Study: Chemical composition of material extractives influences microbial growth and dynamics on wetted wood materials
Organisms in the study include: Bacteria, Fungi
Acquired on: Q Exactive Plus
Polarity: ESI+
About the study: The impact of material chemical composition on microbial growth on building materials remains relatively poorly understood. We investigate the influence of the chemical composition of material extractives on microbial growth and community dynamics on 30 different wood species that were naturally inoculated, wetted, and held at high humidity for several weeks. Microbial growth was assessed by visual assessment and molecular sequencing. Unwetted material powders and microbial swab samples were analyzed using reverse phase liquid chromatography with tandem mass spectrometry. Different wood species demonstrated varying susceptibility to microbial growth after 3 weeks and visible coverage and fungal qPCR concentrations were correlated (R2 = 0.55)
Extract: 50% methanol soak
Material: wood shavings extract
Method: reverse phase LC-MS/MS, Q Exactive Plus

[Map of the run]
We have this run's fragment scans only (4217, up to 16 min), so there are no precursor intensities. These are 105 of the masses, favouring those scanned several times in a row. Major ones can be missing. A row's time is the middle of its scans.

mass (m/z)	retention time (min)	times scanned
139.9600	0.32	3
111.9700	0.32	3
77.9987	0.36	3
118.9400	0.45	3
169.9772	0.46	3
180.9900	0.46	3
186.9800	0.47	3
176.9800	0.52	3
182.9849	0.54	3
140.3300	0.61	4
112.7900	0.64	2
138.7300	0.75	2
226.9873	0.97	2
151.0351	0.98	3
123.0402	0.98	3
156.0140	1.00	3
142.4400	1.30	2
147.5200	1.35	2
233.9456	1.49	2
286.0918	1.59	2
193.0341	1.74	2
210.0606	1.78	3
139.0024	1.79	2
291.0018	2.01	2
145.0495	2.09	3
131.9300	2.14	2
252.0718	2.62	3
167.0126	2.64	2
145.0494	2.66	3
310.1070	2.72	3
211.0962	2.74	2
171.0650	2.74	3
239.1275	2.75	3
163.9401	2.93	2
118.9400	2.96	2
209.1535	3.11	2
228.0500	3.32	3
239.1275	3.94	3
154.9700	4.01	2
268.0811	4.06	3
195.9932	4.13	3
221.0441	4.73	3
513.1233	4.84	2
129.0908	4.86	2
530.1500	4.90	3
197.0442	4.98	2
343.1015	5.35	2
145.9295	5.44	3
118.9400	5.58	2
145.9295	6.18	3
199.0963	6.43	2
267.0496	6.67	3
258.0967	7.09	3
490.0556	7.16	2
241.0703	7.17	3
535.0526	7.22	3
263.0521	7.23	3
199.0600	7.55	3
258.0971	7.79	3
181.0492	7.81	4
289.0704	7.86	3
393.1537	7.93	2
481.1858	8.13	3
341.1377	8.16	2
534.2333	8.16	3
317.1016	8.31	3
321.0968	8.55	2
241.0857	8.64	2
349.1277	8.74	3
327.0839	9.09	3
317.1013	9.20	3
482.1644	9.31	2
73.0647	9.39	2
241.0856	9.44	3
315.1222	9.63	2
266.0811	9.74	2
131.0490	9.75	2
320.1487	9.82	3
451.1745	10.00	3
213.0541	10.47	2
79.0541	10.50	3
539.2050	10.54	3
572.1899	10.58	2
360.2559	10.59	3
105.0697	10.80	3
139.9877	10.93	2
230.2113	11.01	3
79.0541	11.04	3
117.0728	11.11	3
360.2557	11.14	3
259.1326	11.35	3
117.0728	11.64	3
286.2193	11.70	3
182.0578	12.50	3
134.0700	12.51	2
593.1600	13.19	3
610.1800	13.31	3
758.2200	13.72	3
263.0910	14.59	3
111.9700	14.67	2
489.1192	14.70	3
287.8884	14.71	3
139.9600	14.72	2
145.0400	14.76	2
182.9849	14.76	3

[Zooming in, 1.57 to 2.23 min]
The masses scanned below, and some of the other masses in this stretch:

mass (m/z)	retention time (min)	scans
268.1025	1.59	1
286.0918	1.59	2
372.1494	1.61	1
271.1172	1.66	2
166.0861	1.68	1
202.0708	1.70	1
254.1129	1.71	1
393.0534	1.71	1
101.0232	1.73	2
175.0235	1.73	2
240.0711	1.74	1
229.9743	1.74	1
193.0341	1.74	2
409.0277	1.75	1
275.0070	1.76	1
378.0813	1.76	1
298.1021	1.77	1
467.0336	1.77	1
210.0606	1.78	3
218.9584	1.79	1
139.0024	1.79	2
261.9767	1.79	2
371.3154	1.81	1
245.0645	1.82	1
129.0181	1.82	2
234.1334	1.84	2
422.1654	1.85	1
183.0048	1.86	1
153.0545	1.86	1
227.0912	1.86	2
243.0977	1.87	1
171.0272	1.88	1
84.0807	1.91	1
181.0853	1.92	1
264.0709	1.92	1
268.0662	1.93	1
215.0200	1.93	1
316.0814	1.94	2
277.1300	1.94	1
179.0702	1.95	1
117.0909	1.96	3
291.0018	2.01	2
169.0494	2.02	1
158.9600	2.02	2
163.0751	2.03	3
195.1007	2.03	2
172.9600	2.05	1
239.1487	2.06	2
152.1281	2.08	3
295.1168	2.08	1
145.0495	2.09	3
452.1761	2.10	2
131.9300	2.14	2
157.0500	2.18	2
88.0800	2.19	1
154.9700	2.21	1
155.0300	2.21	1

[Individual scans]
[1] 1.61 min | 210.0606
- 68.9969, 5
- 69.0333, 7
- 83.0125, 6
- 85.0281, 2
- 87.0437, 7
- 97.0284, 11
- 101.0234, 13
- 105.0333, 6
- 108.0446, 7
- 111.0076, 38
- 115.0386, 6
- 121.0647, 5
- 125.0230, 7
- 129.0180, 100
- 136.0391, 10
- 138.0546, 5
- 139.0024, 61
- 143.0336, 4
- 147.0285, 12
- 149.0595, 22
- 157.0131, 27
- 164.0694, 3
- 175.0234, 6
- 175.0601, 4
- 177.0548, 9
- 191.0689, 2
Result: Likely Citric acid, O=C(O)CC(O)(CC(=O)O)C(=O)O (C6H8O7, [M+NH4]+). Likely class: Carboxylic acids and derivatives.
Assigned peaks:
  m/z 68.9969 C3HO2+
  m/z 69.0333 C4H5O+
  m/z 83.0125 C4H3O2+
  m/z 87.0437 C4H7O2+
  m/z 97.0284 C5H5O2+
  m/z 101.0234 C4H5O3+
  m/z 111.0076 C5H3O3+
  m/z 115.0386 C5H7O3+ (CH5NO4 lost)
  m/z 129.0180 C5H5O4+
  m/z 147.0285 C5H7O5+ (CH5NO2 lost)
  m/z 157.0131 C6H5O5+ (2 H2O + NH3 lost)
  m/z 175.0234 C6H7O6+ (H2O + NH3 lost)
Chance of each structure for C6H8O7 [M+NH4]+:
  Citric acid, O=C(O)CC(O)(CC(=O)O)C(=O)O, p=0.78
  something else, p=0.22

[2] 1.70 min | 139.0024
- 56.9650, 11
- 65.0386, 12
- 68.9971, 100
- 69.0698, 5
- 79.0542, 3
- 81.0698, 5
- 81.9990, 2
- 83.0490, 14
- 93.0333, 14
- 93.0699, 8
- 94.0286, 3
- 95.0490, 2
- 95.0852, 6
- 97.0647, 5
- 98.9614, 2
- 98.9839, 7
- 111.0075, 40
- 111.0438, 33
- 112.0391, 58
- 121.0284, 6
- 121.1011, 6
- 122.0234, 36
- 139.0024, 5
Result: Tentative composition C6H3O4+. May be an in-source fragment. Much of the strong signal is not assigned to this ion.

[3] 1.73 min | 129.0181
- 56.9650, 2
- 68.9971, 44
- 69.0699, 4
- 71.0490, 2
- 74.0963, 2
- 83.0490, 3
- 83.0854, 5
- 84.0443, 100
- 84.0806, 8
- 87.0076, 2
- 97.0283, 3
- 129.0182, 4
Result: Tentative composition C5H5O4+. Much of the strong signal is not assigned to this ion.

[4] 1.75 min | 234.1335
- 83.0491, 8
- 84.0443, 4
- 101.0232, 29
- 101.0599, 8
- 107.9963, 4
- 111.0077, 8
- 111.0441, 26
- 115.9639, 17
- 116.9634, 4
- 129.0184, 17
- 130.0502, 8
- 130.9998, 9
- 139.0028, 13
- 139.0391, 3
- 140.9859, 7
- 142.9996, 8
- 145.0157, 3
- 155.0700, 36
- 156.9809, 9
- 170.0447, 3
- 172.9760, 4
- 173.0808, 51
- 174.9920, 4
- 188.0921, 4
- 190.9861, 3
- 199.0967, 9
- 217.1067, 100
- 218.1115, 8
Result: Tentative composition C10H20NO5+.
Assigned peaks:
  m/z 83.0491 C5H7O+
  m/z 101.0232 C4H5O3+
  m/z 101.0599 C5H9O2+
  m/z 111.0077 C5H3O3+
  m/z 111.0441 C6H7O2+
  m/z 130.0502 C5H8NO3+
  m/z 155.0700 C8H11O3+
  m/z 173.0808 C8H13O4+ (C2H7NO lost)
  m/z 199.0967 C10H15O4+ (H2O + NH3 lost)
  m/z 217.1067 C10H17O5+ (NH3 lost)

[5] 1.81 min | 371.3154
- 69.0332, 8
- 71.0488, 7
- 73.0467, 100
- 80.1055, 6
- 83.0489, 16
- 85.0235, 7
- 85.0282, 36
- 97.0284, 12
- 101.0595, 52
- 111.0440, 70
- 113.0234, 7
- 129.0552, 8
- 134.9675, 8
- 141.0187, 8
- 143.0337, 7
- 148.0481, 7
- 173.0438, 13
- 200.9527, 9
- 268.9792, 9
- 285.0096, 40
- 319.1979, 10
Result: Reads as siloxane background ion.

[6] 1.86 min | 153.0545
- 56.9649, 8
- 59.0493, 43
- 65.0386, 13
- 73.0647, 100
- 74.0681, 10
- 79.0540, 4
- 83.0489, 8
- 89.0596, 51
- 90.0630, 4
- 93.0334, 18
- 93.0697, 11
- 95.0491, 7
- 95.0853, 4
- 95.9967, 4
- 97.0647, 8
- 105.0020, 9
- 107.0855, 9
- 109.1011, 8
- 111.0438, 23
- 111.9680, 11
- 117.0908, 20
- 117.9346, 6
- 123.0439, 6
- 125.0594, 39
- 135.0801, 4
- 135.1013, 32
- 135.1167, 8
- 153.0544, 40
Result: Composition C8H9O3+; not identified further. May be an in-source fragment.

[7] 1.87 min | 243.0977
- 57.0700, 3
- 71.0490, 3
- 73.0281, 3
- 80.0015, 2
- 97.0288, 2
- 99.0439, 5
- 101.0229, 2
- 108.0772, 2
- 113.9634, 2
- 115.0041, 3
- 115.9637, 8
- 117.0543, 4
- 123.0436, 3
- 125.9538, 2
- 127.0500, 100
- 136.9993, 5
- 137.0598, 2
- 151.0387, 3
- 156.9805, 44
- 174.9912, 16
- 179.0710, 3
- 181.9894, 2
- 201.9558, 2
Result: Ion C10H15N2O5+, likely [M+H]+ of C10H14N2O5; structure open.
Assigned peaks:
  m/z 99.0439 C5H7O2+
  m/z 117.0543 C5H9O3+
  m/z 127.0500 C5H7N2O2+
Chance of each structure for C10H14N2O5 [M+H]+:
  Thymidine, Cc1cn(C2CC(O)C(CO)O2)c(=O)[nH]c1=O, p=0.32
  Cn1c(=O)ccn(C2CC(O)C(CO)O2)c1=O, p=0.04
  5-Methyl-3-deoxyuridine, Cc1cn(C2OC(CO)CC2O)c(=O)[nH]c1=O, p=0.04
  something else, p=0.60

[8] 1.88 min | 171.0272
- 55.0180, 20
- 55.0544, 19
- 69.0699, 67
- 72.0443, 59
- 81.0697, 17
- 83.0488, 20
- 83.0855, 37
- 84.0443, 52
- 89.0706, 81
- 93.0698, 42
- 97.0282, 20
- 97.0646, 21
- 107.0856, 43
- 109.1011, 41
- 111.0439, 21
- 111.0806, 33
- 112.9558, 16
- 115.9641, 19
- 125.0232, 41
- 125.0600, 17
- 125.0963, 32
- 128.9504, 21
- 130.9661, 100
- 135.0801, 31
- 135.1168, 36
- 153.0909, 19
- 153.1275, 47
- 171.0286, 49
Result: Tentative composition C5H8NaO5+. Another ion of the same compound would help confirm this. Much of the strong signal is not assigned to this ion.

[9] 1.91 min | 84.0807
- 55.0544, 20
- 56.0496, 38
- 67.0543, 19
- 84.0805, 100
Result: Ion C5H10N+, likely [M+H]+ of C5H9N; structure open.
Assigned peaks:
  m/z 55.0544 C4H7+ (CH3N lost)
  m/z 56.0496 C3H6N+ (C2H4 lost)
  m/z 67.0543 C5H7+ (NH3 lost)
  m/z 84.0805 precursor
Chance of each structure for C5H11NO [M+H-H2O]+:
  Prolinol, OCC1CCCN1, p=0.19
  something else, p=0.81

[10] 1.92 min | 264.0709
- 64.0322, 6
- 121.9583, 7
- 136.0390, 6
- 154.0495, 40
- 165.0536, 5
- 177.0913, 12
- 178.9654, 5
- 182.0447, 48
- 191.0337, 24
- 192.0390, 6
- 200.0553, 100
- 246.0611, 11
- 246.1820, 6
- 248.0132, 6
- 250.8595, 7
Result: Tentative composition C9H14NO8+.
Assigned peaks:
  m/z 136.0390 C7H6NO2+
  m/z 154.0495 C7H8NO3+
  m/z 182.0447 C8H8NO4+
  m/z 200.0553 C8H10NO5+ (CH2O2 + H2O lost)
  m/z 246.0611 C9H12NO7+ (H2O lost)

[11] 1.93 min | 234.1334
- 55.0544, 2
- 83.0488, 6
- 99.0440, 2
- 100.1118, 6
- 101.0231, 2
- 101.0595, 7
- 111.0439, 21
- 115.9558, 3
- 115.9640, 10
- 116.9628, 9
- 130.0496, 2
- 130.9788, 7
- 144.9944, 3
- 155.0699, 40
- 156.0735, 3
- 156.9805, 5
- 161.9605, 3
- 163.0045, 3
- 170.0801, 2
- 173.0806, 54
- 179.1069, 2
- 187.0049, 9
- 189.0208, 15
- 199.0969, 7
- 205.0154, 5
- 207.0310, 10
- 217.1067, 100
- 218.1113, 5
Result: Likely Lactone G (AA-DEG), O=C1CCCCC(=O)OCCOCCO1 (C10H16O5, [M+NH4]+).
Assigned peaks:
  m/z 83.0488 C5H7O+
  m/z 101.0595 C5H9O2+
  m/z 111.0439 C6H7O2+
  m/z 155.0699 C8H11O3+
  m/z 173.0806 C8H13O4+ (C2H7NO lost)
  m/z 199.0969 C10H15O4+ (H2O + NH3 lost)
  m/z 217.1067 C10H17O5+ (NH3 lost)
Chance of each structure for C10H16O5 [M+NH4]+:
  Lactone G (AA-DEG), O=C1CCCCC(=O)OCCOCCO1, p=0.81
  something else, p=0.19

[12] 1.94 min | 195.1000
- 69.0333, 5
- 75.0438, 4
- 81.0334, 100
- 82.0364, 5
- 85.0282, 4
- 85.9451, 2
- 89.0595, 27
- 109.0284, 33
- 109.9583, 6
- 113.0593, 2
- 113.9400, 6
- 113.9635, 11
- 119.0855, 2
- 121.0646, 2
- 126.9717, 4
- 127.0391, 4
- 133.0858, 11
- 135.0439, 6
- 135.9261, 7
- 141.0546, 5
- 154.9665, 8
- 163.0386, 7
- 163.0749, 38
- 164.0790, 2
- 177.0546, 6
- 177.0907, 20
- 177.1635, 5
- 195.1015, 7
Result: Ion C11H15O3+, likely [M+H]+ of C11H14O3; structure open.
Assigned peaks:
  m/z 69.0333 C4H5O+
  m/z 75.0438 C3H7O2+
  m/z 81.0334 C5H5O+
  m/z 109.0284 C6H5O2+ (C5H10O lost)
  m/z 135.0439 C8H7O2+ (C3H8O lost)
  m/z 141.0546 C7H9O3+ (C4H6 lost)
  m/z 163.0749 C10H11O2+ (CH4O lost)
  m/z 177.0907 C11H13O2+ (H2O lost)
  m/z 195.1015 precursor

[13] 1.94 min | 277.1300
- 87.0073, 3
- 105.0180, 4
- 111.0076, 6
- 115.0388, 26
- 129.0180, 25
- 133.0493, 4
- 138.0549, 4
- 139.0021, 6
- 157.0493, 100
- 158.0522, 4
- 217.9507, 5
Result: [M+H]+ of C12H20O7: Triethyl citrate, CCOC(=O)CC(O)(CC(=O)OCC)C(=O)OCC. Likely class: Carboxylic acids and derivatives.
Assigned peaks:
  m/z 105.0180 C3H5O4+
  m/z 111.0076 C5H3O3+
  m/z 115.0388 C5H7O3+
  m/z 129.0180 C5H5O4+
  m/z 133.0493 C5H9O4+
  m/z 157.0493 C7H9O4+
Chance of each structure for C12H20O7 [M+H]+:
  Triethyl citrate, CCOC(=O)CC(O)(CC(=O)OCC)C(=O)OCC, p=0.92
  something else, p=0.08

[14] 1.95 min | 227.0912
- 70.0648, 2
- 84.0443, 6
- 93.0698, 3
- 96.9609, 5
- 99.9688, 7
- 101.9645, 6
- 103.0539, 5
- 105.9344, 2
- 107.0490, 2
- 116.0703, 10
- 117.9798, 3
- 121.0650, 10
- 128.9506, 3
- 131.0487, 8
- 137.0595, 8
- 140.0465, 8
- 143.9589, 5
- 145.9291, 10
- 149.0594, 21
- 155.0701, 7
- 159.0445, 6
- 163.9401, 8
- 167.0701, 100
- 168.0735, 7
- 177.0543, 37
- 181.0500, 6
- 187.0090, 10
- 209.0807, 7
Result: Ion C11H15O5+, likely [M+H]+ of C11H14O5; structure open.
Assigned peaks:
  m/z 103.0539 C8H7+
  m/z 121.0650 C8H9O+
  m/z 131.0487 C9H7O+
  m/z 137.0595 C8H9O2+ (C3H6O3 lost)
  m/z 149.0594 C9H9O2+ (C2H6O3 lost)
  m/z 155.0701 C8H11O3+ (C3H4O2 lost)
  m/z 159.0445 C10H7O2+
  m/z 167.0701 C9H11O3+ (C2H4O2 lost)
  m/z 177.0543 C10H9O3+
  m/z 181.0500 C9H9O4+ (C2H6O lost)
  m/z 209.0807 C11H13O4+ (H2O lost)

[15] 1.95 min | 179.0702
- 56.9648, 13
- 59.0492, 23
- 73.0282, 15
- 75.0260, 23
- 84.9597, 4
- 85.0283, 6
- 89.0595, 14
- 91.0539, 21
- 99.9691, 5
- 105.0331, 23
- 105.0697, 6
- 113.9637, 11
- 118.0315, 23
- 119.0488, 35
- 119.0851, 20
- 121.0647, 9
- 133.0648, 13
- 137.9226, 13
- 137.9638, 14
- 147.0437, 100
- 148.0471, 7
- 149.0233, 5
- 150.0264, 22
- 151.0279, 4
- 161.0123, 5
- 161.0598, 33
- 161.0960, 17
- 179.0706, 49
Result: Composition C10H11O3+; not identified further.
Assigned peaks:
  m/z 59.0492 C3H7O+
  m/z 73.0282 C3H5O2+
  m/z 85.0283 C4H5O2+ (C6H6O lost)
  m/z 91.0539 C7H7+ (C3H4O3 lost)
  m/z 105.0331 C7H5O+ (C3H6O2 lost)
  m/z 105.0697 C8H9+ (C2H2O3 lost)
  m/z 119.0488 C8H7O+ (C2H4O2 lost)
  m/z 121.0647 C8H9O+ (C2H2O2 lost)
  m/z 133.0648 C9H9O+ (CH2O2 lost)
  m/z 147.0437 C9H7O2+ (CH4O lost)
  m/z 149.0233 C8H5O3+ (C2H6 lost)
  m/z 161.0598 C10H9O2+ (H2O lost)
  m/z 179.0706 precursor
Chance of each structure for C10H10O3 [M+H]+:
  Methyl 4-hydroxycinnamate, COC(=O)C=Cc1ccc(O)cc1, p=0.24
  Coniferyl aldehyde, COc1cc(C=CC=O)ccc1O, p=0.05
  COC(=O)C=C1C(=O)C2C=CC1C2, p=0.04
  something else, p=0.67

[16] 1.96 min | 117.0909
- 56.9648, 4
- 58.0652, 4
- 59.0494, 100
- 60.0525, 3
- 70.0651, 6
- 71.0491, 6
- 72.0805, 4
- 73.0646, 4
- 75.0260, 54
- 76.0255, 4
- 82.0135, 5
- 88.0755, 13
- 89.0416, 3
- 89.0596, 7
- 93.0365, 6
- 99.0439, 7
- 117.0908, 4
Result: Composition C6H13O2+; not identified further.
Assigned peaks:
  m/z 59.0494 C3H7O+ (C3H6O lost)
  m/z 71.0491 C4H7O+ (C2H6O lost)
  m/z 73.0646 C4H9O+ (C2H4O lost)
  m/z 89.0596 C4H9O2+ (C2H4 lost)
  m/z 117.0908 precursor

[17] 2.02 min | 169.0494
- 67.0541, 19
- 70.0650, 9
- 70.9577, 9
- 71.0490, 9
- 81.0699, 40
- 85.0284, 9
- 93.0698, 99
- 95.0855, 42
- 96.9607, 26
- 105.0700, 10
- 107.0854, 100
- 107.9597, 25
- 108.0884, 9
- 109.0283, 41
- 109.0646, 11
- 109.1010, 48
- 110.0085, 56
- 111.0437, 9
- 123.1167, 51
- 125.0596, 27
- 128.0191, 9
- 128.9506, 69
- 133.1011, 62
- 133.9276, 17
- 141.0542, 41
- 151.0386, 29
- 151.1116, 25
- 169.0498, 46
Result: Ion C8H9O4+, likely [M+H]+ of C8H8O4; structure open. Much of the strong signal is not assigned to this ion.

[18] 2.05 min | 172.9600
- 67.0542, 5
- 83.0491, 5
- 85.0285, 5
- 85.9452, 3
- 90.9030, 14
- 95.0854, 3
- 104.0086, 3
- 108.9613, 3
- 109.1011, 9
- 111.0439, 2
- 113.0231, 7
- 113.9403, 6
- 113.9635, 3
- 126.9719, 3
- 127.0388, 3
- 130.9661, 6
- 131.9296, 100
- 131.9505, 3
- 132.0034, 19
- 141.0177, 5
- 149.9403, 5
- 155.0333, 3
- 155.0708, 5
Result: Reads as inorganic or metal-containing ion.

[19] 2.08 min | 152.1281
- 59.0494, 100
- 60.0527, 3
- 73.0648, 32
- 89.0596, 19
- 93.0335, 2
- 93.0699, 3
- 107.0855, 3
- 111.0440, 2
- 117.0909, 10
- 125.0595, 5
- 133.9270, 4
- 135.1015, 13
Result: Ion C6H18NO3+, likely [M+NH4]+ of C6H14O3; structure open. Likely class: Organooxygen compounds.
Assigned peaks:
  m/z 59.0494 C3H7O+
  m/z 73.0648 C4H9O+
  m/z 89.0596 C4H9O2+
  m/z 117.0909 C6H13O2+ (H2O + NH3 lost)
  m/z 135.1015 C6H15O3+ (NH3 lost)

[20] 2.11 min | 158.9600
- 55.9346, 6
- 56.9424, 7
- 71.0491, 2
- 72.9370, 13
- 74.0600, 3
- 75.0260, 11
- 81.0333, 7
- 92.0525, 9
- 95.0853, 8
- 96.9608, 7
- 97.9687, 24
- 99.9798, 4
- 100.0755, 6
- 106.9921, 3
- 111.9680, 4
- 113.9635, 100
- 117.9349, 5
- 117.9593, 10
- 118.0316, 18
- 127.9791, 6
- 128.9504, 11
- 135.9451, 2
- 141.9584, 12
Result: Reads as inorganic or metal-containing ion.

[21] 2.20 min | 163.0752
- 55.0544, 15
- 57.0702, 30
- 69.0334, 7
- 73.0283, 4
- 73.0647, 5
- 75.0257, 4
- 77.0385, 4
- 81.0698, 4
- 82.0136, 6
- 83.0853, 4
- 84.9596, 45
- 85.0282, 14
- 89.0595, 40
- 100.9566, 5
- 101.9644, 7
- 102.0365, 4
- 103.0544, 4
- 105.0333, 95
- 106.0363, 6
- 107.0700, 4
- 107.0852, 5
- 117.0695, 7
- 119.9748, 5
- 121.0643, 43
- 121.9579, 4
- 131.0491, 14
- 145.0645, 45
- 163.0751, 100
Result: Composition C10H11O2+; not identified further. May be an in-source fragment.
Assigned peaks:
  m/z 55.0544 C4H7+
  m/z 69.0334 C4H5O+ (C6H6O lost)
  m/z 73.0283 C3H5O2+ (C7H6 lost)
  m/z 81.0698 C6H9+ (C4H2O2 lost)
  m/z 85.0282 C4H5O2+ (C6H6 lost)
  m/z 105.0333 C7H5O+ (C3H6O lost)
  m/z 107.0852 C8H11+ (C2O2 lost)
  m/z 117.0695 C9H9+ (CH2O2 lost)
  m/z 121.0643 C8H9O+ (C2H2O lost)
  m/z 131.0491 C9H7O+ (CH4O lost)
  m/z 145.0645 C10H9O+ (H2O lost)
  m/z 163.0751 precursor

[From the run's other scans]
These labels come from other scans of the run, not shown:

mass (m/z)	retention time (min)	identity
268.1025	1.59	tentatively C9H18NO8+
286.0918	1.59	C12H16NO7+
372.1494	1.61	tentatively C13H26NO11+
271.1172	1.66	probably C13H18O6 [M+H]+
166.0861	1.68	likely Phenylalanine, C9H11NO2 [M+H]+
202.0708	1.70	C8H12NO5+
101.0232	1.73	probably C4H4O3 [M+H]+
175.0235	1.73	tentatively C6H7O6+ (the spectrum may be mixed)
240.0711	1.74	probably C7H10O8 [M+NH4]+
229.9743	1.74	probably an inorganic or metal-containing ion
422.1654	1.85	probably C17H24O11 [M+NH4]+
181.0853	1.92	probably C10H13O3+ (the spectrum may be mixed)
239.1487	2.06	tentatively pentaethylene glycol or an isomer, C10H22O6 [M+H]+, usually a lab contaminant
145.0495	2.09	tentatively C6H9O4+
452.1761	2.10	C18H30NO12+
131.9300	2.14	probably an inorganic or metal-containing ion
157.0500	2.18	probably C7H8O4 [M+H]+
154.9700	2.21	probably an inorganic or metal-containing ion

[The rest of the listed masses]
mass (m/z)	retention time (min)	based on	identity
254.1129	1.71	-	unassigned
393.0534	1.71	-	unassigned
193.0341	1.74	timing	probably [M+H]+ of the molecule that gives 210.0606 (likely Citric acid)
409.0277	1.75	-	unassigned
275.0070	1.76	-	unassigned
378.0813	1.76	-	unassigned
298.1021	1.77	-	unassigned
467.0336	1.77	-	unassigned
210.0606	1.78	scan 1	likely Citric acid, C6H8O7 [M+NH4]+
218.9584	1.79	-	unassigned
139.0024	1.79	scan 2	tentatively C6H3O4+ (the spectrum may be mixed)
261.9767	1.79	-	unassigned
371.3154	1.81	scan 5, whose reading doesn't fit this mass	unassigned
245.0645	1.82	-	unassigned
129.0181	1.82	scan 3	tentatively C5H5O4+ (the spectrum may be mixed)
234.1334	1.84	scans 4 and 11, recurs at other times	likely Lactone G (AA-DEG), C10H16O5 [M+NH4]+, usually a lab contaminant (perhaps background, or a peak's tail)
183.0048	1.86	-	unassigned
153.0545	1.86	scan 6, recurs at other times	probably C8H9O3+ (perhaps background, or a peak's tail)
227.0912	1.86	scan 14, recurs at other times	probably C11H14O5 [M+H]+ (perhaps background, or a peak's tail)
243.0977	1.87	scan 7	probably C10H14N2O5 [M+H]+
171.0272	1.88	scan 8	tentatively C5H8NaO5+ (the spectrum may be mixed)
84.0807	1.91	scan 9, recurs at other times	probably C5H9N [M+H]+ (perhaps background, or a peak's tail)
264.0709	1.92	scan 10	tentatively C9H14NO8+
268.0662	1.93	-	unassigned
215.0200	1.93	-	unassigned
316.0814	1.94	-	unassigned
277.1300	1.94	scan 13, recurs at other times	Triethyl citrate, C12H20O7 [M+H]+, usually a lab contaminant (perhaps background, or a peak's tail)
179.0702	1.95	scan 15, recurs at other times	C10H11O3+ (perhaps background, or a peak's tail)
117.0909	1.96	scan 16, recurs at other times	C6H13O2+ (perhaps background, or a peak's tail)
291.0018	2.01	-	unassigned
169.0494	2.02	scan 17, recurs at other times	probably C8H8O4 [M+H]+ (the spectrum may be mixed) (perhaps background, or a peak's tail)
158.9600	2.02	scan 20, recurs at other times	probably an inorganic or metal-containing ion (perhaps background, or a peak's tail)
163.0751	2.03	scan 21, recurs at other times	C10H11O2+ (perhaps background, or a peak's tail)
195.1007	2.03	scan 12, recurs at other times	probably C11H14O3 [M+H]+ (perhaps background, or a peak's tail)
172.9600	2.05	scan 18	probably an inorganic or metal-containing ion
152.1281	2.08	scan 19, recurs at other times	probably C6H14O3 [M+NH4]+ (perhaps background, or a peak's tail)
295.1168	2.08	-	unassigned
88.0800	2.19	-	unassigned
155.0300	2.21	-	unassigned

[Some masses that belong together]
- At 1.78 min, 2 masses probably come from one molecule, likely Citric acid (C6H8O7): 210.0606 [M+NH4]+ and 193.0341 [M+H]+.